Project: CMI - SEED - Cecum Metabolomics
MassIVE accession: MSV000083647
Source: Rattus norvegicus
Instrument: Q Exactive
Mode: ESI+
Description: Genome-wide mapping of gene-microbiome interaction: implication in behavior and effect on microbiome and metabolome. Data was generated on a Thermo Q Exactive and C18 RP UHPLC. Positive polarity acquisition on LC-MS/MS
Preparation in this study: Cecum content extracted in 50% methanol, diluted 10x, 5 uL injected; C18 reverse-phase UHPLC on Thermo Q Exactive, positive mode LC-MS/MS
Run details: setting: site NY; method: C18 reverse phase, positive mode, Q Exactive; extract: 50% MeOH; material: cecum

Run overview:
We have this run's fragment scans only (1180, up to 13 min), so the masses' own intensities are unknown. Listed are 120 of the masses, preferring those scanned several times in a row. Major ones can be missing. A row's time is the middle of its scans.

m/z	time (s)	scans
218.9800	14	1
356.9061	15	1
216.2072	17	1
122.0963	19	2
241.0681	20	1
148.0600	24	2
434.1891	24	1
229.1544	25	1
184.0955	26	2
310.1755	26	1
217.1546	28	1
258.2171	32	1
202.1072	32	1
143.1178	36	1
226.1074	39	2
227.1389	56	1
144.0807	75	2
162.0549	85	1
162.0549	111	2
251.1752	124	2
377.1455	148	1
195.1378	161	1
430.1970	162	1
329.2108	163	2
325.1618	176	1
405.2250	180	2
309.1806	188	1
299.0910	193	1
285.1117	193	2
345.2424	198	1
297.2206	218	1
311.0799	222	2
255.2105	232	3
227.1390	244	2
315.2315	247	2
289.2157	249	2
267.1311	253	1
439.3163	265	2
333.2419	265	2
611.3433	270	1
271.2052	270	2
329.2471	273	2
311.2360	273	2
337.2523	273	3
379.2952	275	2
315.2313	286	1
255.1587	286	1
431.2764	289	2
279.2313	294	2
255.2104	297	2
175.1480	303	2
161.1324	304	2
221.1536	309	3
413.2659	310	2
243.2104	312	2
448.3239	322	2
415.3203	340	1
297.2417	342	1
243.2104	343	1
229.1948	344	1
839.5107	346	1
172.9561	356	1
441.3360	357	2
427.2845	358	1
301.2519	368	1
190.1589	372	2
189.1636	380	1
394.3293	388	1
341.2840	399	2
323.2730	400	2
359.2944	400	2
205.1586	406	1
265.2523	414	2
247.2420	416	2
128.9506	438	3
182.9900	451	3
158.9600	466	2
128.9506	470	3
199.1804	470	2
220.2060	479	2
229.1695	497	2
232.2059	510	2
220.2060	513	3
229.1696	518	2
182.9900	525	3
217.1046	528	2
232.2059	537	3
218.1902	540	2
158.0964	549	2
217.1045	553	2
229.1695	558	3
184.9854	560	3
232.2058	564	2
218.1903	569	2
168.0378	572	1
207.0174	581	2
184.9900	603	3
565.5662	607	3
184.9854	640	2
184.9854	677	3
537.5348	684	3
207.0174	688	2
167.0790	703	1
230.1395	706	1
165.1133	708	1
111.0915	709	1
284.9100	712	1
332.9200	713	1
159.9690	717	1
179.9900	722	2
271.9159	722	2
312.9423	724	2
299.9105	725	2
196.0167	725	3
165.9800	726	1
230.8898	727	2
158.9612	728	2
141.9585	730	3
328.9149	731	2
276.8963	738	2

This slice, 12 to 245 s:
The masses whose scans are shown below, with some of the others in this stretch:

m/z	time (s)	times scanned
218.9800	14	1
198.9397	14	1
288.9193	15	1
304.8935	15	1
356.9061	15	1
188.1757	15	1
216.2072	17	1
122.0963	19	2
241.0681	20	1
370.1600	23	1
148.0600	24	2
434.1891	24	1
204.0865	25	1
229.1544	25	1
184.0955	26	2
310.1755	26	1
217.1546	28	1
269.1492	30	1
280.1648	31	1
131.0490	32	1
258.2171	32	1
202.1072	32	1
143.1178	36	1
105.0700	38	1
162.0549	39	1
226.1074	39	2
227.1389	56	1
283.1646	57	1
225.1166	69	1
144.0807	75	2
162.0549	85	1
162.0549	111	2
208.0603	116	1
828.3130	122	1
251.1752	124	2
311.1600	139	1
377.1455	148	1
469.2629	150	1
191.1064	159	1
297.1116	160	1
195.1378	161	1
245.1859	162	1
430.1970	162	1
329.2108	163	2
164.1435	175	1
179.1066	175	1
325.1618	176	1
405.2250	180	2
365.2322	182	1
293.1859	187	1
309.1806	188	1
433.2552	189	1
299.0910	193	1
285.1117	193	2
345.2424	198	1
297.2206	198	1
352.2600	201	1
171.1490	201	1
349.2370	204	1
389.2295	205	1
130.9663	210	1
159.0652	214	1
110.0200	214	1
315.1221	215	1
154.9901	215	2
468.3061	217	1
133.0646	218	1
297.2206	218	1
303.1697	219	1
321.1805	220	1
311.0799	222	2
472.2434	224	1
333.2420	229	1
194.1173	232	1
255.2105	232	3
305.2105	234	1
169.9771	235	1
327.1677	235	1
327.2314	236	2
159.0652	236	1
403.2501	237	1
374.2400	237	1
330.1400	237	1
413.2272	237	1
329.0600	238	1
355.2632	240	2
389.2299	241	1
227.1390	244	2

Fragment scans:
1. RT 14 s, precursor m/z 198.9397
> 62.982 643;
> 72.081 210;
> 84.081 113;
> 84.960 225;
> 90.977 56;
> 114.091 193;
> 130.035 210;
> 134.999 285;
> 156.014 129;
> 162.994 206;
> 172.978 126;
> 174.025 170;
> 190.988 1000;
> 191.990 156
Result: Not annotated.

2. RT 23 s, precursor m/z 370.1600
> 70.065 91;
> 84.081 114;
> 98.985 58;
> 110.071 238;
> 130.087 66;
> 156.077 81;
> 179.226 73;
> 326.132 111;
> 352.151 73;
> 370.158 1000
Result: By mass alone: 156.077 C6H10N3O2+, 130.087 C6H12NO2+, 110.071 C5H8N3+, 84.081 C5H10N+, 70.065 C4H8N+.

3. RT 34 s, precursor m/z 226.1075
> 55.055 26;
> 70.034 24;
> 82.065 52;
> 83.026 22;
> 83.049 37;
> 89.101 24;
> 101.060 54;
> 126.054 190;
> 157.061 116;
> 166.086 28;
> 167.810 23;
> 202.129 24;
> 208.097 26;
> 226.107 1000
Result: Composition C11H16NO4+; not identified further. Estimated probability 0.98.
Peaks: 226.107: C11H16NO4+ precursor; 208.097: C11H14NO3+ (loss of H2O); 166.086: C9H12NO2+ (loss of C2H4O2); 126.054: C6H8NO2+; 101.060: C5H9O2+; 83.049: C5H7O+; 82.065: C5H8N+; 55.055: C4H7+

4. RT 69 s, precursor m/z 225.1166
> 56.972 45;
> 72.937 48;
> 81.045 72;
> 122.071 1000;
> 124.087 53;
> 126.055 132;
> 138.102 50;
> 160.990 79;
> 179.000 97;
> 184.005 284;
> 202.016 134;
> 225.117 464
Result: Likely formula C10H16N4S ([M+H]+, ion C10H17N4S+). A better scan would help confirm this. Estimated probability 0.81.
Peaks: 225.117: C10H17N4S+ precursor; 138.102: C7H12N3+ (loss of C3H5NS); 124.087: C6H10N3+; 122.071: C6H8N3+; 81.045: C4H5N2+

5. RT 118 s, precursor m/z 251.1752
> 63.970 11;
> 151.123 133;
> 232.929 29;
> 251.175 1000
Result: Composition C14H23N2O2+; not identified further. Estimated probability 0.92.
Peaks: 251.175: C14H23N2O2+ precursor; 151.123: C9H15N2+

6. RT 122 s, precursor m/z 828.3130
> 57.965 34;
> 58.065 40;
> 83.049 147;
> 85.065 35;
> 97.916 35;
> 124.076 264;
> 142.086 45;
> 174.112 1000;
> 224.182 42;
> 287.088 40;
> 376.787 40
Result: By mass alone: 174.112 C8H16NO3+, 124.076 C7H10NO+, 83.049 C5H7O+.

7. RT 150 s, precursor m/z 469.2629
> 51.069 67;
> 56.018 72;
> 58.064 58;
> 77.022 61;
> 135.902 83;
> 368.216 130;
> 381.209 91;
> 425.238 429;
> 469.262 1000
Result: Composition C20H38N4NaO7+; not identified further. This ion alone may not settle the call.

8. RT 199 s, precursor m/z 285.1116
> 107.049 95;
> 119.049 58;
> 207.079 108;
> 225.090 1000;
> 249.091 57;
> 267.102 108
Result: Composition C17H17O4+; not identified further. Estimated probability 1.00.
Peaks: 267.102: C17H15O3+ (loss of H2O); 249.091: C17H13O2+ (loss of 2 H2O); 225.090: C15H13O2+ (loss of C2H4O2); 119.049: C8H7O+; 107.049: C7H7O+

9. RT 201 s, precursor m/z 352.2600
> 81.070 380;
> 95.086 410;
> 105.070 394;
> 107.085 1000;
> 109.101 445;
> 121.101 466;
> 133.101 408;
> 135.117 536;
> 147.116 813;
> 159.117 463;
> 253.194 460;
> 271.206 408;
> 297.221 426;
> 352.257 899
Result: By mass alone: 159.117 C12H15+, 147.116 C11H15+, 135.117 C10H15+, 133.101 C10H13+, 121.101 C9H13+, 109.101 C8H13+, 107.085 C8H11+, 105.070 C8H9+, 95.086 C7H11+, 81.070 C6H9+. Formula candidates: C19H34N3O3+ 0.08.

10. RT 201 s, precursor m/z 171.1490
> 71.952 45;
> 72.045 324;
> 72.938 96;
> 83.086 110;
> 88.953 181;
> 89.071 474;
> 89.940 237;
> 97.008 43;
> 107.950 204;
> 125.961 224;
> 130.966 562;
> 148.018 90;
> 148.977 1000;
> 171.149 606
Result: Best ion formula, uncertain: C9H19N2O+. Much of the strong signal is not assigned to this ion.

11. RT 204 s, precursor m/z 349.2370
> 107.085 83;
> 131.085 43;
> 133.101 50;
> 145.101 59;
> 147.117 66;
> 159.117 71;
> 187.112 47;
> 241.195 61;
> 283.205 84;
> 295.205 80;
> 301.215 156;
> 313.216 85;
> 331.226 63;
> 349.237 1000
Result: [M+H]+ of C21H32O4; best candidate, uncertain: Alfadolone, CC12CC(=O)C3C(CCC4CC(O)CCC43C)C1CCC2C(=O)CO. Estimated probability 0.61.
Structure candidates for C21H32O4 [M+H]+, most likely first: Alfadolone, CC12CC(=O)C3C(CCC4CC(O)CCC43C)C1CCC2C(=O)CO (0.61); CC(=O)C1(O)CCC2C3CCC4CC(O)CCC4(C)C3C(=O)CC21C (0.07); CC12CCCCC1CCC1C2C2CC3(C(O)O2)C(C(=O)CO)CCC13 (0.05); CC12CCC(O)CC1CCC1C2C(=O)CC2(C)C1CCC(=O)C2(C)O (0.04); other (0.23)
Peaks: 349.237: C21H33O4+ precursor; 331.226: C21H31O3+ (loss of H2O); 313.216: C21H29O2+ (loss of 2 H2O); 301.215: C20H29O2+ (loss of CH4O2); 295.205: C21H27O+ (loss of 3 H2O); 283.205: C20H27O+; 241.195: C18H25+; 187.112: C13H15O+; 159.117: C12H15+; 147.117: C11H15+; 145.101: C11H13+; 133.101: C10H13+; 131.085: C10H11+; 107.085: C8H11+

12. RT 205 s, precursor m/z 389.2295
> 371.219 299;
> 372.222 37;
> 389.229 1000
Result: [M+Na]+ of C21H34O5; best candidate, uncertain: Arbaprostil, CCCCCC(C)(O)C=CC1C(O)CC(=O)C1CC=CCCCC(=O)O. Estimated probability 0.65. Likely class: Fatty Acyls.
Structure candidates for C21H34O5 [M+Na]+, most likely first: Arbaprostil, CCCCCC(C)(O)C=CC1C(O)CC(=O)C1CC=CCCCC(=O)O (0.65); Prostaglandin E2 methyl ester, CCCCCC(O)C=CC1C(O)CC(=O)C1CC=CCCCC(=O)OC (0.04); CCCCCC(O)C=CC1C(CCCCCCC(=O)O)=C(C=O)CC1O (0.03); other (0.28)
Peaks: 389.229: C21H34NaO5+ precursor; 371.219: C21H32NaO4+ (loss of H2O)

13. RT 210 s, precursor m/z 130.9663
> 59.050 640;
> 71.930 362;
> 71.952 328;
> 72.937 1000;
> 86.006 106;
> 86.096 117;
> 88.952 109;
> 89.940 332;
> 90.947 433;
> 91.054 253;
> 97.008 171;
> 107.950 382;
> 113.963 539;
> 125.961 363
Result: Likely inorganic or metal-containing ion. Estimated probability 0.80.

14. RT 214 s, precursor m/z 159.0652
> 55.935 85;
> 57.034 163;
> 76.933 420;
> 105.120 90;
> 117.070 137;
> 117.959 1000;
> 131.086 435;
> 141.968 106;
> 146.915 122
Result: Best ion formula, uncertain: C7H11O4+. A better scan would help confirm this.

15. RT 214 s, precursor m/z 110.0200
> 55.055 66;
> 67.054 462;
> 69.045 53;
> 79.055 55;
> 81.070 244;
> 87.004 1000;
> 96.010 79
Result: Likely inorganic or metal-containing ion. A better scan would help confirm this. Estimated probability 0.90.

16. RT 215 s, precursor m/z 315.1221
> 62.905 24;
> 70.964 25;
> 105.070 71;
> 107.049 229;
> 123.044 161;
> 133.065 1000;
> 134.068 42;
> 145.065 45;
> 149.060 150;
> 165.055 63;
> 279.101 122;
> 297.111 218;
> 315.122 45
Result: Likely formula C18H18O5 ([M+H]+, ion C18H19O5+). Estimated probability 0.99. Likely class: Furanoid lignans.
Structure candidates for C18H18O5 [M+H]+, most likely first: 5-Hydroxyenterolactone, O=C1OCC(Cc2cccc(O)c2)C1Cc1cc(O)cc(O)c1 (0.26); 4'-Hydroxyenterolactone, O=C1OCC(Cc2ccc(O)c(O)c2)C1Cc1cccc(O)c1 (0.10); 4-Hydroxyenterolactone, O=C1OCC(Cc2cccc(O)c2)C1Cc1ccc(O)c(O)c1 (0.08); 6'-Hydroxyenterolactone, O=C1OCC(Cc2cc(O)ccc2O)C1Cc1cccc(O)c1 (0.04); 6-Hydroxyenterolactone, O=C1OCC(Cc2cccc(O)c2)C1Cc1cc(O)ccc1O (0.04); other (0.48)
Peaks: 315.122: C18H19O5+ precursor; 279.101: C18H15O3+ (loss of 2 H2O); 165.055: C9H9O3+; 149.060: C9H9O2+; 145.065: C10H9O+; 133.065: C9H9O+; 123.044: C7H7O2+; 107.049: C7H7O+; 105.070: C8H9+

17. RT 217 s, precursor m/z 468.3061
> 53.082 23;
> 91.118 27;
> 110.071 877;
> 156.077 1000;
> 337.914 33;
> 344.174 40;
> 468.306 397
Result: Likely formula C24H41N3O6 ([M+H]+, ion C24H42N3O6+). Estimated probability 0.88.
Peaks: 468.306: C24H42N3O6+ precursor; 156.077: C6H10N3O2+; 110.071: C5H8N3+

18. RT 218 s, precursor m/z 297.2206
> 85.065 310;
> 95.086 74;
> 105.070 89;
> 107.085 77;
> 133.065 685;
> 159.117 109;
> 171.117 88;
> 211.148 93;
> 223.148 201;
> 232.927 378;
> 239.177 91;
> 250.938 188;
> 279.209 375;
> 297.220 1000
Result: Composition C21H29O+; not identified further. A better scan would help confirm this. Estimated probability 0.94.
Peaks: 297.220: C21H29O+ precursor; 223.148: C17H19+ (loss of C4H10O); 211.148: C16H19+ (loss of C5H10O); 171.117: C13H15+; 159.117: C12H15+; 133.065: C9H9O+; 107.085: C8H11+; 105.070: C8H9+; 95.086: C7H11+; 85.065: C5H9O+

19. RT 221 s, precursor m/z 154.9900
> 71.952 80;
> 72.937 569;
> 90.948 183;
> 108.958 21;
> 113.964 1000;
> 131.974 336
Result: Likely inorganic or metal-containing ion. Estimated probability 0.80.

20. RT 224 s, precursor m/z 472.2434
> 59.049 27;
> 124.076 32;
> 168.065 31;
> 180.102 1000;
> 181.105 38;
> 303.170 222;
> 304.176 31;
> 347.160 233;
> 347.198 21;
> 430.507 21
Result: Formula candidates: C25H34N3O6+ 0.46.

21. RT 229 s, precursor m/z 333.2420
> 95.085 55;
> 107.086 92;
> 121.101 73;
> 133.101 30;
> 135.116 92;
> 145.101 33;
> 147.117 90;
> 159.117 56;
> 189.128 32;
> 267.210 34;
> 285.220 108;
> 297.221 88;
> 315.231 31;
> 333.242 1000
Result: [M+H]+ of C21H32O3; a weak lead is Alfaxalone, CC(=O)C1CCC2C3CCC4CC(O)CCC4(C)C3C(=O)CC12C or something close to it. Estimated probability 0.63.
Structure candidates for C21H32O3 [M+H]+, most likely first: Alfaxalone, CC(=O)C1CCC2C3CCC4CC(O)CCC4(C)C3C(=O)CC12C (0.47); CC(=O)C1CCC2C3CCC4CC(O)CCC4(C)C3C3OC3C12C (0.06); other (0.47)
Peaks: 333.242: C21H33O3+ precursor; 315.231: C21H31O2+ (loss of H2O); 297.221: C21H29O+ (loss of 2 H2O); 285.220: C20H29O+ (loss of CH4O2); 267.210: C20H27+; 189.128: C13H17O+; 159.117: C12H15+; 147.117: C11H15+; 145.101: C11H13+; 135.116: C10H15+; 133.101: C10H13+; 121.101: C9H13+; 107.086: C8H11+; 95.085: C7H11+

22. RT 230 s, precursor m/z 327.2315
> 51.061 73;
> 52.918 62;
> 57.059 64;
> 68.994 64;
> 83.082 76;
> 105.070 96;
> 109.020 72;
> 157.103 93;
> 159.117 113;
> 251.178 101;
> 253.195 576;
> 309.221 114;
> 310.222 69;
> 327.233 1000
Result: Composition C22H31O2+; not identified further. Estimated probability 0.98.
Peaks: 327.233: C22H31O2+ precursor; 309.221: C22H29O+ (loss of H2O); 253.195: C19H25+ (loss of C3H6O2); 159.117: C12H15+; 105.070: C8H9+

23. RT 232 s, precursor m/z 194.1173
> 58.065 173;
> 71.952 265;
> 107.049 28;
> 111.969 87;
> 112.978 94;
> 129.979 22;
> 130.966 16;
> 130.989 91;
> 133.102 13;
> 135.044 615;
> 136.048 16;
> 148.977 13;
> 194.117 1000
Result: Likely formula C11H16NO2 ([M]+, ion C11H16NO2+). Estimated probability 0.81.
Structure candidates for C11H16NO2 [M]+, most likely first: (4-carboxyphenyl)methyl-trimethylazanium, C[N+](C)(C)Cc1ccc(C(=O)O)cc1 (0.48); (3-carboxyphenyl)methyl-trimethylazanium, C[N+](C)(C)Cc1cccc(C(=O)O)c1 (0.03); other (0.49)
Peaks: 194.117: C11H16NO2+ precursor; 135.044: C8H7O2+ (loss of C3H9N); 107.049: C7H7O+ (loss of C4H9NO); 58.065: C3H8N+

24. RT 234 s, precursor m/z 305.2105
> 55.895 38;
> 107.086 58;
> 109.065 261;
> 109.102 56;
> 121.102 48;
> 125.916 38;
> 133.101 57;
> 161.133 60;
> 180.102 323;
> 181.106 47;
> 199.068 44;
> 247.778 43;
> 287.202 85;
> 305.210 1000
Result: Composition C19H29O3+; not identified further. A better scan would help confirm this.

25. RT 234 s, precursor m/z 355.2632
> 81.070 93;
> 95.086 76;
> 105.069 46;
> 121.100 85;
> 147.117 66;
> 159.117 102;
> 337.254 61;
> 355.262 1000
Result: Composition C24H35O2+; not identified further. Estimated probability 0.99. Likely class: Steroids and steroid derivatives.
Structure candidates, most likely first: CC12CCC(O)CC1=CC(=O)C1C2CCC2(C)C(C3=CCCC3)CCC12 as [M+H]+ (0.06); CC(CCC(=O)O)C1CCC2C3=CCC4=CCCCC4(C)C3=CCC21C as [M+H]+ (0.04); 3beta,6beta-Dihydroxychol-4-en-24-oic Acid, CC(CCC(=O)O)C1CCC2C3CC(O)C4=CC(O)CCC4(C)C3CCC12C as [M+H-2H2O]+ (0.04); other (0.86)
Peaks: 355.262: C24H35O2+ precursor; 159.117: C12H15+; 147.117: C11H15+; 121.100: C9H13+; 105.069: C8H9+; 95.086: C7H11+; 81.070: C6H9+

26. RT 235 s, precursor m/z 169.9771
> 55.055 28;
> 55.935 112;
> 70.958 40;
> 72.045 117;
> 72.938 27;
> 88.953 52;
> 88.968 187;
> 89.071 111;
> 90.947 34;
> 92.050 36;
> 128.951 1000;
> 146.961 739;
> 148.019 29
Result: Likely inorganic or metal-containing ion. Estimated probability 0.80.

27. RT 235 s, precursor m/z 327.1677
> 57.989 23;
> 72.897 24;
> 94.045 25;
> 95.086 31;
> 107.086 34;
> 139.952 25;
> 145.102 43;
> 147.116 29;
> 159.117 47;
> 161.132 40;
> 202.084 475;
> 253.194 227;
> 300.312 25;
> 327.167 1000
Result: Likely formula C17H24N2O3 ([M+Na]+, ion C17H24N2NaO3+). A better scan would help confirm this. Estimated probability 0.74.
Peaks: 327.167: C17H24N2NaO3+ precursor; 202.084: C10H13NNaO2+; 161.132: C12H17+; 159.117: C12H15+; 147.116: C11H15+; 145.102: C11H13+; 107.086: C8H11+; 95.086: C7H11+

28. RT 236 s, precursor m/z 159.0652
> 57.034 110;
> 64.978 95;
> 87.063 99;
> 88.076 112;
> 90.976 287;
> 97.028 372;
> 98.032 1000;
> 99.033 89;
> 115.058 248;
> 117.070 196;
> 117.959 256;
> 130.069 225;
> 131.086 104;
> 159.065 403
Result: Best ion formula, uncertain: C7H11O4+. A better scan would help confirm this.

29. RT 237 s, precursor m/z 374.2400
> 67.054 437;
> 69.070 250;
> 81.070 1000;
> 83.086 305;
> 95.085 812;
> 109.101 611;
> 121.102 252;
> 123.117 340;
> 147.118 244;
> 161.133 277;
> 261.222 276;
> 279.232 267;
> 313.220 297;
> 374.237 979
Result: By mass alone: 123.117 C9H15+, 109.101 C8H13+, 95.085 C7H11+, 83.086 C6H11+, 81.070 C6H9+, 69.070 C5H9+, 67.054 C5H7+.

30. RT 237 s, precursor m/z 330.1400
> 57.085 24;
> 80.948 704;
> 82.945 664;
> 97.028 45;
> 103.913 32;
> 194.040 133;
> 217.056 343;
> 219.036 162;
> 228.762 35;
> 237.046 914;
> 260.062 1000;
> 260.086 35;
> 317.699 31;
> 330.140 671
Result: Composition C12H20N5O6+; not identified further. This ion alone may not settle the call.

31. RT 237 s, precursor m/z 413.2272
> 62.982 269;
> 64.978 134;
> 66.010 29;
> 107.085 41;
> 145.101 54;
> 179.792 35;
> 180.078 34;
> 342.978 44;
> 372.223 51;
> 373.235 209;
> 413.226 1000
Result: By mass alone: 145.101 C11H13+, 107.085 C8H11+.

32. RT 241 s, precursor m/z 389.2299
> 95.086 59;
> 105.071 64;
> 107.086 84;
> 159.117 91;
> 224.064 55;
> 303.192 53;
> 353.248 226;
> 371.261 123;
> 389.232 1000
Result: By mass alone: 159.117 C12H15+, 107.086 C8H11+, 95.086 C7H11+.

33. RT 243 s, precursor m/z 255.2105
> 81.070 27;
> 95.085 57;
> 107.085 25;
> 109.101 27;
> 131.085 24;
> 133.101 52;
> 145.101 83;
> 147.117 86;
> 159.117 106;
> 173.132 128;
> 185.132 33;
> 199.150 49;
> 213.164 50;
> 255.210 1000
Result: Composition C19H27+; not identified further. Estimated probability 1.00. Likely class: Steroids and steroid derivatives.
Peaks: 255.210: C19H27+ precursor; 213.164: C16H21+ (loss of C3H6); 185.132: C14H17+ (loss of C5H10); 173.132: C13H17+ (loss of C6H10); 159.117: C12H15+ (loss of C7H12); 147.117: C11H15+; 145.101: C11H13+; 133.101: C10H13+; 131.085: C10H11+; 109.101: C8H13+; 107.085: C8H11+; 95.085: C7H11+; 81.070: C6H9+

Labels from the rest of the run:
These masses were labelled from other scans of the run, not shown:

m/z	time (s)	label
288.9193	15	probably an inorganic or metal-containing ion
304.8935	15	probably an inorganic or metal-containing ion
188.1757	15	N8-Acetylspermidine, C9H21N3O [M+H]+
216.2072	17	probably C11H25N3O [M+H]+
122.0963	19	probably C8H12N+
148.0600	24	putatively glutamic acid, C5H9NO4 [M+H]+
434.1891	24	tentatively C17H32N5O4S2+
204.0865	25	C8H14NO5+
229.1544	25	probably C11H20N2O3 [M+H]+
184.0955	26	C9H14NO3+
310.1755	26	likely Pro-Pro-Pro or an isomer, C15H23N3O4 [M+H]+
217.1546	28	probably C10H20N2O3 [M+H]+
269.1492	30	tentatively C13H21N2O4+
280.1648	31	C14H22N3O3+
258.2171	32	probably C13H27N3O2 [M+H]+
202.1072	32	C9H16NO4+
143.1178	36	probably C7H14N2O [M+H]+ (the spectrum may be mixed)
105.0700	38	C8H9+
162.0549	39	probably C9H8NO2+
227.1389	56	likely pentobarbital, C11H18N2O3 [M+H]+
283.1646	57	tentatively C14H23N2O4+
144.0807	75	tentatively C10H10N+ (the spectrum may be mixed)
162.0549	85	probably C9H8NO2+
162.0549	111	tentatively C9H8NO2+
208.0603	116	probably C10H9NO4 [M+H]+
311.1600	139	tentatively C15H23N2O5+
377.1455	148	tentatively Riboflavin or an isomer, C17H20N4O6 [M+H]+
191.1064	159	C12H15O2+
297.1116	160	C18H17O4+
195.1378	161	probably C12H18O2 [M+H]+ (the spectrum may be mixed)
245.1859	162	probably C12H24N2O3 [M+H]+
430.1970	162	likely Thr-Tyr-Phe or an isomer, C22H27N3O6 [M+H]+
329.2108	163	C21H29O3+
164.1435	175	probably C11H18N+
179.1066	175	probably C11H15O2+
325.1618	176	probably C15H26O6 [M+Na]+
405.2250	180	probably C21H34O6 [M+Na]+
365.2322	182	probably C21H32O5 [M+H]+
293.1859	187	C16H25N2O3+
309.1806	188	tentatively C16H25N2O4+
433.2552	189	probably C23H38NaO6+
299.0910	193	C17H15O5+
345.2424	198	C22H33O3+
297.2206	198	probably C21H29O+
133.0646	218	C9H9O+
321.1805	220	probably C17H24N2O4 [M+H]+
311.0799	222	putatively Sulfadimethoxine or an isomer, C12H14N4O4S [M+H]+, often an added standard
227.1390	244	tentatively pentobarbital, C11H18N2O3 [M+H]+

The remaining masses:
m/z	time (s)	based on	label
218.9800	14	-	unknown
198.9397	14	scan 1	unknown
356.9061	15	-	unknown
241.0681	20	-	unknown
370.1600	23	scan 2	unknown
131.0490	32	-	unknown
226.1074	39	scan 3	C11H16NO4+
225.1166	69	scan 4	probably C10H16N4S [M+H]+
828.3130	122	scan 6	unknown
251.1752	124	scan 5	C14H23N2O2+
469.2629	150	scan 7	probably C20H38N4NaO7+
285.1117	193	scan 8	C17H17O4+
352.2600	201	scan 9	unknown
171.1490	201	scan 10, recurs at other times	tentatively C9H19N2O+ (the spectrum may be mixed) (perhaps background, or a peak's tail)
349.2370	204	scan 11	tentatively Alfadolone, C21H32O4 [M+H]+
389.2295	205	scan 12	tentatively Arbaprostil, C21H34O5 [M+Na]+
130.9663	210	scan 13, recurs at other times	probably an inorganic or metal-containing ion (perhaps background, or a peak's tail)
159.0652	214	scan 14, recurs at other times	tentatively C7H11O4+ (perhaps background, or a peak's tail)
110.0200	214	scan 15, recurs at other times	probably an inorganic or metal-containing ion (perhaps background, or a peak's tail)
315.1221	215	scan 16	probably C18H18O5 [M+H]+
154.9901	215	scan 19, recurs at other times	probably an inorganic or metal-containing ion (perhaps background, or a peak's tail)
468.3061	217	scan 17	probably C24H41N3O6 [M+H]+
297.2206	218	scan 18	probably C21H29O+
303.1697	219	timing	probably [M+H-H2O]+ of the molecule that gives 321.1805 (C17H24N2O4)
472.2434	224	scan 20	unknown
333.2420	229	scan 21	tentatively Alfaxalone or an isomer, C21H32O3 [M+H]+
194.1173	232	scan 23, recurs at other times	probably C11H16NO2 [M]+ (perhaps background, or a peak's tail)
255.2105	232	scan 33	C19H27+
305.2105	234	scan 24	probably C19H29O3+
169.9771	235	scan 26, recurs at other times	probably an inorganic or metal-containing ion (perhaps background, or a peak's tail)
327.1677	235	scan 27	probably C17H24N2O3 [M+Na]+
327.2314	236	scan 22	C22H31O2+
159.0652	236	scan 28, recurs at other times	tentatively C7H11O4+ (perhaps background, or a peak's tail)
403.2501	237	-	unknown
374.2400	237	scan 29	unknown
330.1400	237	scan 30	probably C12H20N5O6+
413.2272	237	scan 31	unknown
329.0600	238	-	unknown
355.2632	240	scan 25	C24H35O2+
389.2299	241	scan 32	unknown

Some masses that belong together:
- At 220 s, 2 masses probably come from one molecule, C17H24N2O4: 321.1805 [M+H]+ and 303.1697 [M+H-H2O]+.